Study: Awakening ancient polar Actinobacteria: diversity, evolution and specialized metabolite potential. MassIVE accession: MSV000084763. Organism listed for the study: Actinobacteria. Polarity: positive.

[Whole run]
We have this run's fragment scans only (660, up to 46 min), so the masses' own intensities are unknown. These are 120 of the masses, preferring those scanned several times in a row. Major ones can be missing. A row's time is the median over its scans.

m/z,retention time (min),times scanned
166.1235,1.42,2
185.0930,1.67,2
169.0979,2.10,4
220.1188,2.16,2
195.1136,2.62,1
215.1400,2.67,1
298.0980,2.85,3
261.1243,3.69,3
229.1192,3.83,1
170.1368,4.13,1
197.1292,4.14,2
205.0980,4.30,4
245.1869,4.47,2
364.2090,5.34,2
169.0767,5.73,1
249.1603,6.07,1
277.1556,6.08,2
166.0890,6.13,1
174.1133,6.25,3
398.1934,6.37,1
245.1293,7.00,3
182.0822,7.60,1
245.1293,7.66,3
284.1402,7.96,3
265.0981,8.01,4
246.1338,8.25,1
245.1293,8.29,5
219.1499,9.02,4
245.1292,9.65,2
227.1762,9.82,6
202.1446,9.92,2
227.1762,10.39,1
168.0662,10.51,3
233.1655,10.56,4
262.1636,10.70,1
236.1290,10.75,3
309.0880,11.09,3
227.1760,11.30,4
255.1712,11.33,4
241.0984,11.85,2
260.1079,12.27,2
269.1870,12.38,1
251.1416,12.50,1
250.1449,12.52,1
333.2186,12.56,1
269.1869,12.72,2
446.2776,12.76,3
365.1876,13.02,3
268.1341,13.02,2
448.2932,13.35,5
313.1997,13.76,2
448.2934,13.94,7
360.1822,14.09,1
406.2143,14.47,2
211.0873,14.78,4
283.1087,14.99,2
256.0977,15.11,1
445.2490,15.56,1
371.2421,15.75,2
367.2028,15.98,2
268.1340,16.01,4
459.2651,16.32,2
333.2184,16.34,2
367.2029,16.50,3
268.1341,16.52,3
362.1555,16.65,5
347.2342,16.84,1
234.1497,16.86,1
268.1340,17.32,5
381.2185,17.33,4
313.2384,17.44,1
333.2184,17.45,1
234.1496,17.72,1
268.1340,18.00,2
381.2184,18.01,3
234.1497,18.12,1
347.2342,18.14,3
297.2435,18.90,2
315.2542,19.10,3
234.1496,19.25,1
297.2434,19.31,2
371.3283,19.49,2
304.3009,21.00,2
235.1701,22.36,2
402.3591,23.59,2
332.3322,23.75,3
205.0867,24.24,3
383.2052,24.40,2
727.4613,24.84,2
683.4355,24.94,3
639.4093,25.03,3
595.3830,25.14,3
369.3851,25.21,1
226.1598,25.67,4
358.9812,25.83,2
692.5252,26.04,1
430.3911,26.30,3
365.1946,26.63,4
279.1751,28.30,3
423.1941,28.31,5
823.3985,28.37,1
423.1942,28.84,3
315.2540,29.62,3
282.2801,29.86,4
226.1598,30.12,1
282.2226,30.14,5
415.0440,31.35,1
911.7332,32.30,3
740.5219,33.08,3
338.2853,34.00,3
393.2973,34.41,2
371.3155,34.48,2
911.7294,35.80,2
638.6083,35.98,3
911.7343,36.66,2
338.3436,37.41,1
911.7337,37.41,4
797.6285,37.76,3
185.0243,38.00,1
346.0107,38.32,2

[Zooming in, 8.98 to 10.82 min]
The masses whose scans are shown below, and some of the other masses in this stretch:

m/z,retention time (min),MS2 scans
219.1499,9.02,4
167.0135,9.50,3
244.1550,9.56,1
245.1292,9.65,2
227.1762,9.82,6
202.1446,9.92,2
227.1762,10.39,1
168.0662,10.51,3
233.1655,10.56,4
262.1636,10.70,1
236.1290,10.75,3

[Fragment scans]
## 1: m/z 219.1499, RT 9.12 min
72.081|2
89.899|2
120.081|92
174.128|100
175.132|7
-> Composition C13H19N2O+; not identified further. Confidence 1.00. Class: Carboxylic acids and derivatives.
Peaks: 120.081 C8H10N+ (C5H9NO lost); 174.128 C12H16N+ (CH3NO lost)
Ranked candidates: 3-benzyl-6,6-dimethylpiperazin-2-one, CC1(C)CNC(Cc2ccccc2)C(=O)N1 as [M+H]+: 14%; 2-[(2-hydroxy-2-phenylethyl)amino]-3-methylbutanamide, CC(C)C(NCC(O)c1ccccc1)C(N)=O as [M+H-H2O]+: 4%; other: 82%

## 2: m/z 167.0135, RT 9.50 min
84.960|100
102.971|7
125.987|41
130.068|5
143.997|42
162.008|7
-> Reads as inorganic or metal-containing ion. Confidence 0.80.

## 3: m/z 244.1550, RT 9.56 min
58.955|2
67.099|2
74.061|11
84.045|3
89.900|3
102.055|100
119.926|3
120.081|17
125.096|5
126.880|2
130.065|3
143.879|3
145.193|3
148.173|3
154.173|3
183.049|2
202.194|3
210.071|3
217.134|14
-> Formula candidates: C12H22NO4+ 0.72. Assuming C12H22NO4+: fragment formulas: 125.096 C8H13O+, 120.081 C8H10N+, 102.055 C4H8NO2+, 74.061 C3H8NO+. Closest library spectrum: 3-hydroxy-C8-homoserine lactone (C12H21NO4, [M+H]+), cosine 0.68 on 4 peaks; too weak to name it.

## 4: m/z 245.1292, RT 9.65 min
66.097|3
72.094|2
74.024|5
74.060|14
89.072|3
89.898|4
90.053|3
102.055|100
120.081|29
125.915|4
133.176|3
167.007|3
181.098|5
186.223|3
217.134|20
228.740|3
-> Composition C14H17N2O2+; not identified further. Confidence 0.99.
Peaks: 74.024 C2H4NO2+; 74.060 C3H8NO+; 102.055 C4H8NO2+; 120.081 C8H10N+; 181.098 C9H13N2O2+ (C5H4 lost); 217.134 C13H17N2O+ (CO lost)

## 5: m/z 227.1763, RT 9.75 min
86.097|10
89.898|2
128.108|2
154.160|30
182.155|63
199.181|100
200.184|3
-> C12H23N2O2+; most likely C12H22N2O2 as [M+H]+. No structure assigned. Confidence 0.99.
Peaks: 86.097 C5H12N+; 154.160 C10H20N+ (C2H3NO2 lost); 182.155 C11H20NO+ (CH3NO lost); 199.181 C11H23N2O+ (CO lost)
Ranked candidates for C12H22N2O2 [M+H]+: Cyclo(L-leucyl-leucyl), CC(C)CC1NC(=O)C(CC(C)C)NC1=O: 28%; Cyclo-(Leu-Ile), CCC(C)C1N=C(O)C(CC(C)C)N=C1O: 14%; cyclo(L-isoleucyl-isoleucyl), CCC(C)C1NC(=O)C(C(C)CC)NC1=O: 7%; other: 51%

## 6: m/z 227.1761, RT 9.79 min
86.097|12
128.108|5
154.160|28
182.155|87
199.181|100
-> C12H23N2O2+; most likely C12H22N2O2 as [M+H]+. No structure assigned. Confidence 0.99.
Peaks: 86.097 C5H12N+; 128.108 C7H14NO+ (C5H9NO lost); 154.160 C10H20N+ (C2H3NO2 lost); 182.155 C11H20NO+ (CH3NO lost); 199.181 C11H23N2O+ (CO lost)
Ranked candidates for C12H22N2O2 [M+H]+: Cyclo(L-leucyl-leucyl), CC(C)CC1NC(=O)C(CC(C)C)NC1=O: 28%; Cyclo-(Leu-Ile), CCC(C)C1N=C(O)C(CC(C)C)N=C1O: 14%; cyclo(L-isoleucyl-isoleucyl), CCC(C)C1NC(=O)C(C(C)CC)NC1=O: 7%; other: 51%

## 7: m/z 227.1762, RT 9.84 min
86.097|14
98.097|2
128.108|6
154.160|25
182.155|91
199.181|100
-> C12H23N2O2+; most likely C12H22N2O2 as [M+H]+. No structure assigned. Confidence 0.99.
Peaks: 86.097 C5H12N+; 128.108 C7H14NO+ (C5H9NO lost); 154.160 C10H20N+ (C2H3NO2 lost); 182.155 C11H20NO+ (CH3NO lost); 199.181 C11H23N2O+ (CO lost)
Ranked candidates for C12H22N2O2 [M+H]+: Cyclo(L-leucyl-leucyl), CC(C)CC1NC(=O)C(CC(C)C)NC1=O: 28%; Cyclo-(Leu-Ile), CCC(C)C1N=C(O)C(CC(C)C)N=C1O: 14%; cyclo(L-isoleucyl-isoleucyl), CCC(C)C1NC(=O)C(C(C)CC)NC1=O: 7%; other: 51%

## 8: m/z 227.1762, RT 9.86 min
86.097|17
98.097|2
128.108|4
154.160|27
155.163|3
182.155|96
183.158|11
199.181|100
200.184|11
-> C12H23N2O2+; most likely C12H22N2O2 as [M+H]+. No structure assigned. Confidence 0.99.
Peaks: 86.097 C5H12N+; 128.108 C7H14NO+ (C5H9NO lost); 154.160 C10H20N+ (C2H3NO2 lost); 182.155 C11H20NO+ (CH3NO lost); 199.181 C11H23N2O+ (CO lost)
Ranked candidates for C12H22N2O2 [M+H]+: Cyclo(L-leucyl-leucyl), CC(C)CC1NC(=O)C(CC(C)C)NC1=O: 28%; Cyclo-(Leu-Ile), CCC(C)C1N=C(O)C(CC(C)C)N=C1O: 14%; cyclo(L-isoleucyl-isoleucyl), CCC(C)C1NC(=O)C(C(C)CC)NC1=O: 7%; other: 51%

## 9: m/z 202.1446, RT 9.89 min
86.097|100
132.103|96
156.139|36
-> C10H20NO3+; most likely C10H19NO3 as [M+H]+. No structure assigned. Confidence 0.99.
Peaks: 86.097 C5H12N+; 132.103 C6H14NO2+ (C4H6O lost); 156.139 C9H18NO+ (CH2O2 lost)

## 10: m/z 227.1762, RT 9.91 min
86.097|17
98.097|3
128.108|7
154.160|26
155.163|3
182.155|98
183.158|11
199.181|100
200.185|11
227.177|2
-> C12H23N2O2+; most likely C12H22N2O2 as [M+H]+. No structure assigned. Confidence 0.99.
Peaks: 86.097 C5H12N+; 128.108 C7H14NO+ (C5H9NO lost); 154.160 C10H20N+ (C2H3NO2 lost); 182.155 C11H20NO+ (CH3NO lost); 199.181 C11H23N2O+ (CO lost); 227.177 precursor
Ranked candidates for C12H22N2O2 [M+H]+: Cyclo(L-leucyl-leucyl), CC(C)CC1NC(=O)C(CC(C)C)NC1=O: 28%; Cyclo-(Leu-Ile), CCC(C)C1N=C(O)C(CC(C)C)N=C1O: 14%; cyclo(L-isoleucyl-isoleucyl), CCC(C)C1NC(=O)C(C(C)CC)NC1=O: 7%; other: 51%

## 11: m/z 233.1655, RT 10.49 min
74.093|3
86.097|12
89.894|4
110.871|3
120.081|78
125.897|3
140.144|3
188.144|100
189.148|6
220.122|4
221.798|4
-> Composition C14H21N2O+; not identified further. Confidence 0.99. Class: Carboxylic acids and derivatives.
Peaks: 86.097 C5H12N+; 120.081 C8H10N+; 188.144 C13H18N+ (CH3NO lost)

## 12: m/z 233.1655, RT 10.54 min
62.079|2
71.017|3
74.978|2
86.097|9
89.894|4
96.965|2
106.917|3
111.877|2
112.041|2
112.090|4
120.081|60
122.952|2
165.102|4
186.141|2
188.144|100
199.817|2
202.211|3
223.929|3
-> Composition C14H21N2O+; not identified further. Confidence 0.99.
Peaks: 86.097 C5H12N+; 120.081 C8H10N+; 188.144 C13H18N+ (CH3NO lost)

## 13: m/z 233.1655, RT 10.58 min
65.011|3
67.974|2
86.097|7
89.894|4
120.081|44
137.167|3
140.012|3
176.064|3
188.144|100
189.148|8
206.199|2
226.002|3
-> Composition C14H21N2O+; not identified further. Confidence 0.99. Class: Carboxylic acids and derivatives.
Peaks: 86.097 C5H12N+; 120.081 C8H10N+; 188.144 C13H18N+ (CH3NO lost)

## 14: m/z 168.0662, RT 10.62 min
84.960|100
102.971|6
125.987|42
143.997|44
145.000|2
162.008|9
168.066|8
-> Best ion formula, uncertain: C8H10NO3+. This spectrum alone may not be enough to confirm it. Some main peaks are unassigned, so the spectrum may be mixed.

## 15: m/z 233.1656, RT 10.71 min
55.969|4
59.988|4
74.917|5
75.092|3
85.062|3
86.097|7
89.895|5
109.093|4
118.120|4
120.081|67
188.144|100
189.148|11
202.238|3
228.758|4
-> Composition C14H21N2O+; not identified further. Confidence 0.99. Class: Carboxylic acids and derivatives.
Peaks: 86.097 C5H12N+; 120.081 C8H10N+; 188.144 C13H18N+ (CH3NO lost)

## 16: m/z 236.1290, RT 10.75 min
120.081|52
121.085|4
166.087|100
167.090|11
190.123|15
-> Best ion formula, uncertain: C13H18NO3+. Confidence 0.81. Class: Carboxylic acids and derivatives.
Peaks: 120.081 C8H10N+; 166.087 C9H12NO2+ (C4H6O lost); 190.123 C12H16NO+ (CH2O2 lost)
Ranked candidates for C13H17NO3 [M+H]+: 2-(2-methylpropanoylamino)-3-phenylpropanoic acid, CC(C)C(=O)NC(Cc1ccccc1)C(=O)O: 29%; Phe-C4:0, CCCC(=O)NC(Cc1ccccc1)C(=O)O: 16%; other: 55%

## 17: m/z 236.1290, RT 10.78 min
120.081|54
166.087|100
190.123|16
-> Tentatively Phe-C4:0, CCCC(=O)NC(Cc1ccccc1)C(=O)O (C13H17NO3, [M+H]+). Confidence 0.53.
Peaks: 120.081 C8H10N+; 166.087 C9H12NO2+ (C4H6O lost); 190.123 C12H16NO+ (CH2O2 lost)
Ranked candidates for C13H17NO3 [M+H]+: Phe-C4:0, CCCC(=O)NC(Cc1ccccc1)C(=O)O: 53%; 2-(2-methylpropanoylamino)-3-phenylpropanoic acid, CC(C)C(=O)NC(Cc1ccccc1)C(=O)O: 18%; other: 29%

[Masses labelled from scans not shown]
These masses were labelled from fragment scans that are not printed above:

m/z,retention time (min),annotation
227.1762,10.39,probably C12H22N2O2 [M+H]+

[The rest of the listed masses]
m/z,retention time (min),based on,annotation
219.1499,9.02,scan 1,C13H19N2O+
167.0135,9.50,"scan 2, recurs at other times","probably an inorganic or metal-containing ion (perhaps background, or a peak's tail)"
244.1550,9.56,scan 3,not assigned
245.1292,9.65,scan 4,C14H17N2O2+
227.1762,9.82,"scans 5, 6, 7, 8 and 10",probably C12H22N2O2 [M+H]+
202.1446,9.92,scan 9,probably C10H19NO3 [M+H]+
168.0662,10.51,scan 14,tentatively C8H10NO3+ (the spectrum may be mixed)
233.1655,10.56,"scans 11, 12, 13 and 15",C14H21N2O+
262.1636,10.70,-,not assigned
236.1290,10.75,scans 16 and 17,"tentatively Phe-C4:0, C13H17NO3 [M+H]+"